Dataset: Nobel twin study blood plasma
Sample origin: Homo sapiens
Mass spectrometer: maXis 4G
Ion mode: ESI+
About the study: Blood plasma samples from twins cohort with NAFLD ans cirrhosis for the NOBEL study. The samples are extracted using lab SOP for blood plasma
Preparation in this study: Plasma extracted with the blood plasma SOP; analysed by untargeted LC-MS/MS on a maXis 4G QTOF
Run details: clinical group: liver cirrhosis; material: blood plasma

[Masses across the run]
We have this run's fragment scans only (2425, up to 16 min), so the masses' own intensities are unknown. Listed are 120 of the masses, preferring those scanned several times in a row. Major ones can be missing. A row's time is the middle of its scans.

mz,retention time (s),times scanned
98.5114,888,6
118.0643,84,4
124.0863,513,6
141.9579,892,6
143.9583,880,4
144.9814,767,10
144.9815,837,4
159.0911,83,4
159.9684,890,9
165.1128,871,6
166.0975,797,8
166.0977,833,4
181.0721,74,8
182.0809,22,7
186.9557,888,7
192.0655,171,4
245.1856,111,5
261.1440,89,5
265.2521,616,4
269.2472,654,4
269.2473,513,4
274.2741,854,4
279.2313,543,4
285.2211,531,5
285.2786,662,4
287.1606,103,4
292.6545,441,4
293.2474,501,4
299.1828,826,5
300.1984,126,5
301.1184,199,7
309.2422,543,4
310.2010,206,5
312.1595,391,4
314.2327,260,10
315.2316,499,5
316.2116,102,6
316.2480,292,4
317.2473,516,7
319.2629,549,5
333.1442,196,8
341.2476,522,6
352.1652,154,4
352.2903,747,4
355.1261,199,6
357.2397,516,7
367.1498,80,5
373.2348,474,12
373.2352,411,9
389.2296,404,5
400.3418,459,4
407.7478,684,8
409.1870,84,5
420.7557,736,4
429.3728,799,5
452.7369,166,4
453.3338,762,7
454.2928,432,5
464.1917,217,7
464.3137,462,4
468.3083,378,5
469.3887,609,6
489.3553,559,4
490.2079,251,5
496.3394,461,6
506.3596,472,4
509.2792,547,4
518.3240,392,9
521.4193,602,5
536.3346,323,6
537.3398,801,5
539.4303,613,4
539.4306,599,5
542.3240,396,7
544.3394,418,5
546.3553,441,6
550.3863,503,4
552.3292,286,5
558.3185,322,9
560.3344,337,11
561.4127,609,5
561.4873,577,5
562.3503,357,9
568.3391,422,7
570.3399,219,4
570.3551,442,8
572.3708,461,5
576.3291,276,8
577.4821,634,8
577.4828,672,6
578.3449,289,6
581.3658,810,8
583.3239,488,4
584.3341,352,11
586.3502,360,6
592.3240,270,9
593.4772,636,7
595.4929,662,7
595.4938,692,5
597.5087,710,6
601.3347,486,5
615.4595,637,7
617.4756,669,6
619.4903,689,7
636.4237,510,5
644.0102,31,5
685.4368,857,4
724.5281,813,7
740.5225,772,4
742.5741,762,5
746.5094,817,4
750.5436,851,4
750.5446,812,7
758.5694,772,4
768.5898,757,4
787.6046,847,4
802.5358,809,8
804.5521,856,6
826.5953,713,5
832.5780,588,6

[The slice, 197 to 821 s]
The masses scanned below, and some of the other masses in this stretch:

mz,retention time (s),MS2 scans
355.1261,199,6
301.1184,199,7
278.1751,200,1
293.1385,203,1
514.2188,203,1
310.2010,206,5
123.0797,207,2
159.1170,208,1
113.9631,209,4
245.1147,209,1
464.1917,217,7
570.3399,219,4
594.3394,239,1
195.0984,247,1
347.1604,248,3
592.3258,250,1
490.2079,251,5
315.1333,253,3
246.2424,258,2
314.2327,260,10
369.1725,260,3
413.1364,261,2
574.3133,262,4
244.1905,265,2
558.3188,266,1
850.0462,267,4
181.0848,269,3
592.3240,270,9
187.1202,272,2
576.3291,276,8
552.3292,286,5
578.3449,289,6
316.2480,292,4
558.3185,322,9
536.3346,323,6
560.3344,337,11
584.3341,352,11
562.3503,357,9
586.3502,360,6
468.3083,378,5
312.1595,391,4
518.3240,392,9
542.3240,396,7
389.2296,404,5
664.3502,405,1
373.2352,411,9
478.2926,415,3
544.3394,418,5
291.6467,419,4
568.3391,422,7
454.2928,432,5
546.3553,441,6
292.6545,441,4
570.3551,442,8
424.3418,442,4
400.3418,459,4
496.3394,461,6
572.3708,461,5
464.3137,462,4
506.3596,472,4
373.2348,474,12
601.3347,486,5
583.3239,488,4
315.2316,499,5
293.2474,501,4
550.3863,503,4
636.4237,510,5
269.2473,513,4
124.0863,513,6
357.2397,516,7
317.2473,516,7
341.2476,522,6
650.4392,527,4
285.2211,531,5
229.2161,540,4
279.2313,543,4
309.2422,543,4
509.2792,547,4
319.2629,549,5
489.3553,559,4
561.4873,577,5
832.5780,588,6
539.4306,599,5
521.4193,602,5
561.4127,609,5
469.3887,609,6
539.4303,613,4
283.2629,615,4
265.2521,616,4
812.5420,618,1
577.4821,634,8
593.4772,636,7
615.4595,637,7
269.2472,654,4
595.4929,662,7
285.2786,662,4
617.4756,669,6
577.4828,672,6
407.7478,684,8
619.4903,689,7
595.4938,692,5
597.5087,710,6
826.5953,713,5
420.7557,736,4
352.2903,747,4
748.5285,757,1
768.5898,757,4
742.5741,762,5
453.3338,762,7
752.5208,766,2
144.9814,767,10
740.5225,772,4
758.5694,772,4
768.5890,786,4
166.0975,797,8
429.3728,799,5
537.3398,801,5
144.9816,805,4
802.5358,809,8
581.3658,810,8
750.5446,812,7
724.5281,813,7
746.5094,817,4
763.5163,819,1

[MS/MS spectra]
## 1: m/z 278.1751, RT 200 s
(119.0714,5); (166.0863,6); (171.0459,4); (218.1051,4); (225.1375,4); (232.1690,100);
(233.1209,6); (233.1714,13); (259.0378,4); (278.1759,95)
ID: Neutral losses: CH2O2 to 232.1690. Ranked ion formulas (unconfirmed): C16H24NO3+ 0.37.

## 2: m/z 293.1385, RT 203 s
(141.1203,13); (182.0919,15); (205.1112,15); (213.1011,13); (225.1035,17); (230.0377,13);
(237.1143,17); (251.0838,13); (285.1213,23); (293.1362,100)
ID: Probably not a sample metabolite as such: calcium adduct ion, CaC10H25N2O5+. This scan alone may not settle the call.

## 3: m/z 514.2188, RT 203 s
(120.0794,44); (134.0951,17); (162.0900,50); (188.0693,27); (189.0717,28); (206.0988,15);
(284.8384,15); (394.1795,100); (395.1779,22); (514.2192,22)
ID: Best ion formula, uncertain: C26H32N3O8+. This scan alone may not settle the call.

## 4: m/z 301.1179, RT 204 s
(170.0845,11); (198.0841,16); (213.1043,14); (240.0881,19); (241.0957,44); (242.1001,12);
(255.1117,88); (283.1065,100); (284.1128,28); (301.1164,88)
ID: Ion C16H17N2O4+, likely [M+H]+ of C16H16N2O4; structure open.
Assigned peaks: 301.1164: C16H17N2O4+ (precursor); 283.1065: C16H15N2O3+ loss of H2O; 255.1117: C15H15N2O2+ loss of CH2O2; 241.0957: C14H13N2O2+ loss of C2H4O2; 240.0881: C14H12N2O2+•

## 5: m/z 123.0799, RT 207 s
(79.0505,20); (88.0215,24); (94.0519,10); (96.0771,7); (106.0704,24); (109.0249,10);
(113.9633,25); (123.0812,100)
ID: Best ion formula, uncertain: C8H11O+. This scan alone may not settle the call.

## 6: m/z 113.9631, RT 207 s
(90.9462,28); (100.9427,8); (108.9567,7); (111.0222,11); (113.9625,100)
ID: Likely inorganic or metal-containing ion.

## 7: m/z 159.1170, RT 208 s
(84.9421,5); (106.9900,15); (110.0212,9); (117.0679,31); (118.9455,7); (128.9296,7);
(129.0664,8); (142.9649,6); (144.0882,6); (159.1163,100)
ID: Composition C12H15+; not identified further. This scan alone may not settle the call.

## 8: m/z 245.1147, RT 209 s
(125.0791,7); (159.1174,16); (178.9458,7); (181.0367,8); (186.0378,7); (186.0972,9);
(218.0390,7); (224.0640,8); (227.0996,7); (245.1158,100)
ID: No confident match or formula.

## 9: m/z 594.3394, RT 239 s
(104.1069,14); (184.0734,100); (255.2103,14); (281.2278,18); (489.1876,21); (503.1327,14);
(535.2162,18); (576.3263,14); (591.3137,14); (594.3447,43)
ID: Best ion formula, uncertain: C28H53NO10P+.

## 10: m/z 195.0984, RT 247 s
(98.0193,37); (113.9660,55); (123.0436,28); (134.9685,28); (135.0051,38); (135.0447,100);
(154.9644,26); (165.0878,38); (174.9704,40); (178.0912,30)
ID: Neutral losses: CH2O to 165.0878. By mass alone: 123.0436 C7H7O2+.

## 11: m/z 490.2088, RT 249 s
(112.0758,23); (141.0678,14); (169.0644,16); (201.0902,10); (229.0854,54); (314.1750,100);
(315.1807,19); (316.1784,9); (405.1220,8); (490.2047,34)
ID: Ion C25H32NO9+, likely [M+H]+ of C25H31NO9; structure open. Class: Organooxygen compounds.
Assigned peaks: 490.2047: C25H32NO9+ (precursor); 314.1750: C19H24NO3+; 229.0854: C14H13O3+; 201.0902: C13H13O2+; 169.0644: C12H9O+; 112.0758: C6H10NO+
Ranked candidates for C25H31NO9 [M+H]+: COc1cc(C=CC=CC=CC(=O)N2CCCCC2)ccc1OC1OC(C(=O)O)C(O)C(O)C1O (in silico) (0.12); none of these (0.88)

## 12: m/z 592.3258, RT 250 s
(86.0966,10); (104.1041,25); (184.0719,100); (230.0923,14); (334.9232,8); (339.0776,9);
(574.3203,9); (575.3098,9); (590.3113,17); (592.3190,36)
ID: Composition C28H51NO10P+; not identified further. This scan alone may not settle the call.
Assigned peaks: 592.3190: C28H51NO10P+ (precursor); 230.0923: C10H17NO3P+; 184.0719: C5H15NO4P+; 86.0966: C5H12N+

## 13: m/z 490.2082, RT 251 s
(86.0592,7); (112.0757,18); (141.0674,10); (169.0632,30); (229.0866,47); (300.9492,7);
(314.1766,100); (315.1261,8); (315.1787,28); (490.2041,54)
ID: Best ion formula, uncertain: C25H32NO9+. This scan alone may not settle the call.

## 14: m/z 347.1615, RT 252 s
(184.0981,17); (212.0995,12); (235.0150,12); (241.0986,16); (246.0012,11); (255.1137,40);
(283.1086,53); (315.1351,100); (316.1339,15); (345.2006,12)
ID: Best ion formula, uncertain: C18H23N2O5+. This scan alone may not settle the call.

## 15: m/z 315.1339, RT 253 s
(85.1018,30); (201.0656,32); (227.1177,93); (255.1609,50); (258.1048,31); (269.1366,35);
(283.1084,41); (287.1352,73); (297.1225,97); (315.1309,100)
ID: Best ion formula, uncertain: C17H19N2O4+.

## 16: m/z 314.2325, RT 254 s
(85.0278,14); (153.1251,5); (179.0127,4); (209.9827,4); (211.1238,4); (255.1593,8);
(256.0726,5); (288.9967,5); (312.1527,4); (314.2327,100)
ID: Best ion formula, uncertain: C17H32NO4+.

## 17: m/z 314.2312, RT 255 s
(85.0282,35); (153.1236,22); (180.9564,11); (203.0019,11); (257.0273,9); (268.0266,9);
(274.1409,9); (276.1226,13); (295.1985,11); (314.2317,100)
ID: Best ion formula, uncertain: C17H32NO4+. This scan alone may not settle the call.

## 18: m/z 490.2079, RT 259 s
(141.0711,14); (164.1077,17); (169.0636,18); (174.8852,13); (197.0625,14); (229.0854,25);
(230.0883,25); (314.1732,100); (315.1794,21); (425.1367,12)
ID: Best ion formula, uncertain: C25H32NO9+. This scan alone may not settle the call.

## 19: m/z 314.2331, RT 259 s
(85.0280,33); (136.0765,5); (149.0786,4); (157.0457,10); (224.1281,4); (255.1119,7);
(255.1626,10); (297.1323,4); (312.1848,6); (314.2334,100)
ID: By mass alone: 85.0280 C4H5O2+.

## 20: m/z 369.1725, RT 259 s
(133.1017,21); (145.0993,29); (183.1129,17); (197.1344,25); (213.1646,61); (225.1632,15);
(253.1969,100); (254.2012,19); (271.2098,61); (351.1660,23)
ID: Composition C19H29O5S+; not identified further. This scan alone may not settle the call.

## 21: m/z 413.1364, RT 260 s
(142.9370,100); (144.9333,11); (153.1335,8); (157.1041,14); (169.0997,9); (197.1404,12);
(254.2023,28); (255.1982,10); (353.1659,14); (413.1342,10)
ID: By mass alone: 169.0997 C13H13+.

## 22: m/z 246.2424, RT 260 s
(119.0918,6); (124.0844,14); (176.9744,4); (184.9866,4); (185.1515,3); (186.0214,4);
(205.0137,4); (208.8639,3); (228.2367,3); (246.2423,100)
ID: Best ion formula, uncertain: C14H32NO2+.

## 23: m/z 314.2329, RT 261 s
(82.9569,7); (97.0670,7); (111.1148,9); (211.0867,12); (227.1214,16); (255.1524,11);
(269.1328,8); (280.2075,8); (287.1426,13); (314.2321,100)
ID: Best ion formula, uncertain: C17H32NO4+. This scan alone may not settle the call.

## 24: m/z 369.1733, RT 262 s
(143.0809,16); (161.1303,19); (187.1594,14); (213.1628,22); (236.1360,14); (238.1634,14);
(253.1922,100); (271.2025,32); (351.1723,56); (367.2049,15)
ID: Composition C19H29O5S+; not identified further. This scan alone may not settle the call. Much of the strong signal is not assigned to this ion.

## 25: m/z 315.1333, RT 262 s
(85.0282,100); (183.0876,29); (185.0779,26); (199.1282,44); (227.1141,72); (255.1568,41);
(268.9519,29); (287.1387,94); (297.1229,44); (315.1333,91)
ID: Ion C17H19N2O4+, likely [M+H]+ of C17H18N2O4; structure open.

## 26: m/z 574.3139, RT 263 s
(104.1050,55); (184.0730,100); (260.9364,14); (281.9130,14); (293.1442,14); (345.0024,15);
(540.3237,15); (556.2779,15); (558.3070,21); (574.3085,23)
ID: Best ion formula, uncertain: C28H49NO9P+. Much of the strong signal is not assigned to this ion.

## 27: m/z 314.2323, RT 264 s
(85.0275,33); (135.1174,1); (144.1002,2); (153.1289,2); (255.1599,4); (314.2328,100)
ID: Composition C17H32NO4+; not identified further. This scan alone may not settle the call.
Assigned peaks: 314.2328: C17H32NO4+ (precursor); 85.0275: C4H5O2+

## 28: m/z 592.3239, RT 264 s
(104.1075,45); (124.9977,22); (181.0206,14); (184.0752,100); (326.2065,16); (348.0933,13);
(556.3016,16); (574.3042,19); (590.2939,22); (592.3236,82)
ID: Ion C28H51NO10P+, likely [M+H]+ of C28H50NO10P; structure open. Class: Fatty Acyls.
Assigned peaks: 592.3236: C28H51NO10P+ (precursor); 556.3016: C28H47NO8P+ loss of 2 H2O; 326.2065: C14H33NO5P+; 184.0752: C12H10NO+; 104.1075: C5H14NO+

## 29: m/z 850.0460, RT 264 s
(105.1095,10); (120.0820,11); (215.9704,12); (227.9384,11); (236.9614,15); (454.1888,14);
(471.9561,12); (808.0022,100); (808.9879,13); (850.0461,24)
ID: Unassigned.

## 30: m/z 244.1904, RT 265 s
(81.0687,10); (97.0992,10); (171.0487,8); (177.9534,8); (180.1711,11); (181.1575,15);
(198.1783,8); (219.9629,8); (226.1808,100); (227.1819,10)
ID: Composition C13H26NO3+; not identified further.

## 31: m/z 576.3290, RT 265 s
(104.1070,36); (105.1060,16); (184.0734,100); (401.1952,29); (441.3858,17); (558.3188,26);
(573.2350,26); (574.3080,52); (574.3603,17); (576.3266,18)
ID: Best ion formula, uncertain: C28H51NO9P+. Much of the strong signal is not assigned to this ion.

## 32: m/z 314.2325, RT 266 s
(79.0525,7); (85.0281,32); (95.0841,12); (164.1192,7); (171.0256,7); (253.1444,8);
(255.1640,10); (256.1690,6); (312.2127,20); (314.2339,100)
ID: By mass alone: 85.0281 C4H5O2+.

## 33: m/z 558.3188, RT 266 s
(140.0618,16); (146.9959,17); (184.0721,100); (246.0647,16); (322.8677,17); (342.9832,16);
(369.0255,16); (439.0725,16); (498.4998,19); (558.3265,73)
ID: Unassigned.

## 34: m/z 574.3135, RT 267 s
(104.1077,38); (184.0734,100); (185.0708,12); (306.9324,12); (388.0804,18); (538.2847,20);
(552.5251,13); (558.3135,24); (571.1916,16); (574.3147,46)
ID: Best ion formula, uncertain: C28H49NO9P+.

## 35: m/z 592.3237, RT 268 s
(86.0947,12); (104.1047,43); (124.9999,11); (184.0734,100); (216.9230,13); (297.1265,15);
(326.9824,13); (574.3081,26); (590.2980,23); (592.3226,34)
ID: Ion C28H51NO10P+, likely [M+H]+ of C28H50NO10P; structure open.

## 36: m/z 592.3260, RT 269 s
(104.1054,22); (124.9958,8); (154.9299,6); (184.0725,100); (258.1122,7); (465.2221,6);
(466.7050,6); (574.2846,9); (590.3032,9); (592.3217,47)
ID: Ion C28H51NO10P+, likely [M+H]+ of C28H50NO10P; structure open. This scan alone may not settle the call.
Assigned peaks: 592.3217: C28H51NO10P+ (precursor); 465.2221: C21H38O9P+; 258.1122: C15H16NO3+; 184.0725: C5H15NO4P+
Ranked candidates for C28H50NO10P [M+H]+: 2-(prostaglandin H2)-glycero-3-phosphocholine, CCCCCC(O)C=CC1C2CC(OO2)C1CC=CCCCC(=O)OC(CO)COP(=O)([O-])OCC[N+](C)(C)C (0.26); 2-(prostaglandin E2)-glycero-3-phosphocholine, CCCCCC(O)C=CC1C(O)CC(=O)C1CC=CCCCC(=O)OC(CO)COP(=O)([O-])OCC[N+](C)(C)C (0.26); none of these (0.48)

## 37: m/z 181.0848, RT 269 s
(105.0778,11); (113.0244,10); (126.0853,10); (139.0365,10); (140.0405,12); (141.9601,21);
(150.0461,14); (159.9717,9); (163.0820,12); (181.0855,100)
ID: Composition C10H13O3+; not identified further. This scan alone may not settle the call.

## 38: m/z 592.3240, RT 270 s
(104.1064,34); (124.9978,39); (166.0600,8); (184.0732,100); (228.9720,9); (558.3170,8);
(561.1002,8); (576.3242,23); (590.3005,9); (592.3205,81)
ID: Ion C28H51NO10P+, likely [M+H]+ of C28H50NO10P; structure open.
Assigned peaks: 592.3205: C28H51NO10P+ (precursor); 184.0732: C5H15NO4P+; 104.1064: C5H14NO+
Ranked candidates for C28H50NO10P [M+H]+: 2-(prostaglandin H2)-glycero-3-phosphocholine, CCCCCC(O)C=CC1C2CC(OO2)C1CC=CCCCC(=O)OC(CO)COP(=O)([O-])OCC[N+](C)(C)C (0.36); 2-(prostaglandin E2)-glycero-3-phosphocholine, CCCCCC(O)C=CC1C(O)CC(=O)C1CC=CCCCC(=O)OC(CO)COP(=O)([O-])OCC[N+](C)(C)C (0.36); none of these (0.28)

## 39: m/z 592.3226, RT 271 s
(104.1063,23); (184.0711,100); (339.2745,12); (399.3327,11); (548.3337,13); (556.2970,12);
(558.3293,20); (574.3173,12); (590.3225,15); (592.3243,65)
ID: Best ion formula, uncertain: C28H51NO10P+.

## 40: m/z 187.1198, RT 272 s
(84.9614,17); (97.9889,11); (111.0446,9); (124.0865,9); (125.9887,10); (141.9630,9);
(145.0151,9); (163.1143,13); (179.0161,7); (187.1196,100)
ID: Best ion formula, uncertain: C10H16N2Na+. This ion alone may not settle the call.

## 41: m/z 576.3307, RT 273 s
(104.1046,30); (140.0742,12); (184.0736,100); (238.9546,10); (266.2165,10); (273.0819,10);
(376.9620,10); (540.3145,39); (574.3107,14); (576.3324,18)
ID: Composition C28H51NO9P+; not identified further. This scan alone may not settle the call.

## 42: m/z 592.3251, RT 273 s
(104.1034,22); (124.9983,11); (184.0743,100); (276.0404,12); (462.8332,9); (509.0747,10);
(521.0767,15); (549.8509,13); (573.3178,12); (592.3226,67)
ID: Best ion formula, uncertain: C28H51NO10P+.
Assigned peaks: 592.3226: C28H51NO10P+ (precursor); 276.0404: C13H11NO4P+; 124.9983: C2H6O4P+
Ranked candidates for C28H50NO10P [M+H]+: 2-(prostaglandin H2)-glycero-3-phosphocholine, CCCCCC(O)C=CC1C2CC(OO2)C1CC=CCCCC(=O)OC(CO)COP(=O)([O-])OCC[N+](C)(C)C (0.38); 2-(prostaglandin E2)-glycero-3-phosphocholine, CCCCCC(O)C=CC1C(O)CC(=O)C1CC=CCCCC(=O)OC(CO)COP(=O)([O-])OCC[N+](C)(C)C (0.21); none of these (0.41)

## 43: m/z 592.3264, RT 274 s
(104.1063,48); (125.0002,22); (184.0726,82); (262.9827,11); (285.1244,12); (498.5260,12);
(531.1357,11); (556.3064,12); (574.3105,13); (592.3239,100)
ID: Ion C28H51NO10P+, likely [M+H]+ of C28H50NO10P; structure open. This scan alone may not settle the call.
Assigned peaks: 592.3239: C28H51NO10P+ (precursor); 574.3105: C28H49NO9P+ loss of H2O; 285.1244: C14H22O4P+; 184.0726: C5H15NO4P+; 125.0002: C2H6O4P+; 104.1063: C5H14NO+
Ranked candidates for C28H50NO10P [M+H]+: 2-(prostaglandin H2)-glycero-3-phosphocholine, CCCCCC(O)C=CC1C2CC(OO2)C1CC=CCCCC(=O)OC(CO)COP(=O)([O-])OCC[N+](C)(C)C (0.31); 2-(prostaglandin E2)-glycero-3-phosphocholine, CCCCCC(O)C=CC1C(O)CC(=O)C1CC=CCCCC(=O)OC(CO)COP(=O)([O-])OCC[N+](C)(C)C (0.27); none of these (0.42)

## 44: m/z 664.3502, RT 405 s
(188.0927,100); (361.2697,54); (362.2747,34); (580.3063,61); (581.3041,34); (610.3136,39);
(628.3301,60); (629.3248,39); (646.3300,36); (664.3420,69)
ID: Not annotated.

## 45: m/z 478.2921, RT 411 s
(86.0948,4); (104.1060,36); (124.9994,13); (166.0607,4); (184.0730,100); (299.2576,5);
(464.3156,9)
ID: lysophosphatidylcholine; LPC 15:2; C23H44NO7P; [M+H]+.
Assigned peaks: 299.2576: C18H35O3+; 184.0730: C5H15NO4P+; 124.9994: C2H6O4P+; 104.1060: C5H14NO+

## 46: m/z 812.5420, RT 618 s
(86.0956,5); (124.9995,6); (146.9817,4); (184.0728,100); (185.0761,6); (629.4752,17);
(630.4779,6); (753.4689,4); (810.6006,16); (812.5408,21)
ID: Composition C42H80NNaO10P+; not identified further. Class: Glycerophospholipids. This ion alone may not settle the call.
Assigned peaks: 812.5408: C42H80NNaO10P+ (precursor); 146.9817: C2H5NaO4P+; 86.0956: C5H12N+

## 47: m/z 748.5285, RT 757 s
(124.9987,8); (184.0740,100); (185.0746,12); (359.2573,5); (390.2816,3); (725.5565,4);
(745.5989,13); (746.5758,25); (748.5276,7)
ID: Ion C43H75NO7P+, likely [M+H]+ of C43H74NO7P; structure open. Class: Glycerophospholipids.
Assigned peaks: 748.5276: C43H75NO7P+ (precursor); 359.2573: C23H35O3+; 124.9987: C2H6O4P+

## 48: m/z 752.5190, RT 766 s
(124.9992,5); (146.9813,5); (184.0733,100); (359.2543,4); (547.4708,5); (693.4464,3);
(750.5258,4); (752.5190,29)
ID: Composition C40H76NNaO8P+; not identified further. Class: Glycerophospholipids. This ion alone may not settle the call.
Assigned peaks: 752.5190: C40H76NNaO8P+ (precursor); 547.4708: C35H63O4+; 359.2543: C21H36NaO3+; 146.9813: C2H5NaO4P+

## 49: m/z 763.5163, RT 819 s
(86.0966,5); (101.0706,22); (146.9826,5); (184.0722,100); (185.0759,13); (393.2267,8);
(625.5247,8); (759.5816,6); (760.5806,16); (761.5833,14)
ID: By mass alone: 101.0706 C4H9N2O+, 86.0966 C5H12N+.

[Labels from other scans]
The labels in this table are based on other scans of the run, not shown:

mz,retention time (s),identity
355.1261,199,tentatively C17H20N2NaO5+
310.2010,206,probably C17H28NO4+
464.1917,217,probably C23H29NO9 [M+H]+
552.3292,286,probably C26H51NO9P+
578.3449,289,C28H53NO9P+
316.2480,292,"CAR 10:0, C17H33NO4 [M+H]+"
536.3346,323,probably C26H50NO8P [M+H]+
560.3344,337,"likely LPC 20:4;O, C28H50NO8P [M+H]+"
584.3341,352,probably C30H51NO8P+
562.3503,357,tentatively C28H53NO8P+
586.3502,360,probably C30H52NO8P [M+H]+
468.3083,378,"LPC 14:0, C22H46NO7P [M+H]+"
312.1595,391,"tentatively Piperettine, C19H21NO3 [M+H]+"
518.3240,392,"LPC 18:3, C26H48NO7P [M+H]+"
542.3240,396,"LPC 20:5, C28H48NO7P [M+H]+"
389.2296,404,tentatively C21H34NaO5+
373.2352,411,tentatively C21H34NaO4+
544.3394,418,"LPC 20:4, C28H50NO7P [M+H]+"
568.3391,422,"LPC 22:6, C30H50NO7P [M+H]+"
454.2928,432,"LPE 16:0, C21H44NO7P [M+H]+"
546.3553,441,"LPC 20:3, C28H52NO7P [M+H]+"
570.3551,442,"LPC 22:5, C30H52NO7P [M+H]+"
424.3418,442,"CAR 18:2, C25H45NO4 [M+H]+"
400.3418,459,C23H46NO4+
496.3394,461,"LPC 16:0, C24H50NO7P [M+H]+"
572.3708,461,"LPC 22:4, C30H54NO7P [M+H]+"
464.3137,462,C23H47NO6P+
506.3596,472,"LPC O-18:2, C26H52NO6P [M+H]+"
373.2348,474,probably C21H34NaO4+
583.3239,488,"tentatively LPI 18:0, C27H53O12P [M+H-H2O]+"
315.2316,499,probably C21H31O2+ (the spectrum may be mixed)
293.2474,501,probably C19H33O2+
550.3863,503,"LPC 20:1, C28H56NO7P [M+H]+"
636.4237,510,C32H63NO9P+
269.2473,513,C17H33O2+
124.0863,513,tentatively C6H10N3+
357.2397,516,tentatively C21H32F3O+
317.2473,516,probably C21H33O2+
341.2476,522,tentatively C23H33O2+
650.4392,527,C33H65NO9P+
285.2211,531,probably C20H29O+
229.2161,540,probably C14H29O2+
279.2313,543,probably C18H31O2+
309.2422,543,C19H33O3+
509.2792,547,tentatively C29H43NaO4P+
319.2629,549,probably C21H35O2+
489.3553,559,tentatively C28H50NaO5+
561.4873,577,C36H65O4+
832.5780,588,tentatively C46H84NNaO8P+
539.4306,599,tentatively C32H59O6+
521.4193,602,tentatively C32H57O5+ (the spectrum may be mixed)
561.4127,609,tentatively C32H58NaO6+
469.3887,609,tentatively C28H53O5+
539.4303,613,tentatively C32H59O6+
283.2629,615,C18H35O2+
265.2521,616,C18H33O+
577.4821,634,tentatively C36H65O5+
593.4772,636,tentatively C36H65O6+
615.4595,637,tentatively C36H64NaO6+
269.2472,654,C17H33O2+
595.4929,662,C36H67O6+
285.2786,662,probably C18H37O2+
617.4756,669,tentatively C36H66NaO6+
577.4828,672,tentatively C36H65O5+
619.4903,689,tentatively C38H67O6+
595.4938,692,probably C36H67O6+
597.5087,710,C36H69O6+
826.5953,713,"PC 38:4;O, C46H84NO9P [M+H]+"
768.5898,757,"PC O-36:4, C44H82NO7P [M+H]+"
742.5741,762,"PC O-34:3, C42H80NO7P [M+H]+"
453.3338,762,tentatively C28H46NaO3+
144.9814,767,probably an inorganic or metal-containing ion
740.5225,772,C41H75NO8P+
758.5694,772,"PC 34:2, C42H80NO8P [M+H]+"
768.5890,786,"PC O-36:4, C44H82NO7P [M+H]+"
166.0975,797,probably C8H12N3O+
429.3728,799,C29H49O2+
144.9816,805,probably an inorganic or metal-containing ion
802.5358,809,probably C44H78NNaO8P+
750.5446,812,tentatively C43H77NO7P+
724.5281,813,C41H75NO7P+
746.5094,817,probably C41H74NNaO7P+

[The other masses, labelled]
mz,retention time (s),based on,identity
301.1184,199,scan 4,probably C16H16N2O4 [M+H]+
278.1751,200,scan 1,unknown
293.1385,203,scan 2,probably a calcium adduct ion
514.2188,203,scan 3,tentatively C26H32N3O8+
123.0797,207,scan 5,tentatively C8H11O+
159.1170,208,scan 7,probably C12H15+
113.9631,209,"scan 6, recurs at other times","probably an inorganic or metal-containing ion (perhaps background, or a peak's tail)"
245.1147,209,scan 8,unknown
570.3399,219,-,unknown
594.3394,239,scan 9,tentatively C28H53NO10P+
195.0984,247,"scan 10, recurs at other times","unknown (perhaps background, or a peak's tail)"
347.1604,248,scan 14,tentatively C18H23N2O5+
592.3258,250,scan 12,probably C28H51NO10P+
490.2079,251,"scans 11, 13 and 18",probably C25H31NO9 [M+H]+
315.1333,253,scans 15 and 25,probably C17H18N2O4 [M+H]+
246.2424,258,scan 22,tentatively C14H32NO2+
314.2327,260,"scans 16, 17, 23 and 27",tentatively C17H32NO4+
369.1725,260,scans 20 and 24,probably C19H29O5S+
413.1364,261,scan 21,unknown
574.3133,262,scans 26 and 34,tentatively C28H49NO9P+ (the spectrum may be mixed)
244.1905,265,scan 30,probably C13H26NO3+
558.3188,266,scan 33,unknown
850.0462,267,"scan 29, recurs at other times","unknown (perhaps background, or a peak's tail)"
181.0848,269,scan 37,probably C10H13O3+
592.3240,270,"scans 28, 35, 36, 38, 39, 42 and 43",probably C28H50NO10P [M+H]+
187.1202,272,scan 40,tentatively C10H16N2Na+
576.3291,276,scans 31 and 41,tentatively C28H51NO9P+ (the spectrum may be mixed)
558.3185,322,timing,probably [M+Na]+ of the molecule that gives 536.3346 (C26H50NO8P)
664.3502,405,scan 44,unknown
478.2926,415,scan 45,"LPC 15:2, C23H44NO7P [M+H]+"
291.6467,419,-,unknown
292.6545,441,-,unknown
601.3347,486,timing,probably [M+H]+ of the molecule that gives 583.3239 (tentatively LPI 18:0)
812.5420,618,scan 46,probably C42H80NNaO10P+
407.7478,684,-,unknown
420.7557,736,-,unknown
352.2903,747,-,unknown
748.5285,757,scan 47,probably C43H74NO7P [M+H]+
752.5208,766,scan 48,probably C40H76NNaO8P+
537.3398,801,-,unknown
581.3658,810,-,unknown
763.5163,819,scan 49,unknown

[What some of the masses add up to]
- At 323 s, 2 masses probably come from one molecule, C26H50NO8P: 536.3346 [M+H]+ and 558.3185 [M+Na]+.
- At 488 s, 2 masses probably come from one molecule, tentatively LPI 18:0 (C27H53O12P): 583.3239 [M+H-H2O]+ and 601.3347 [M+H]+.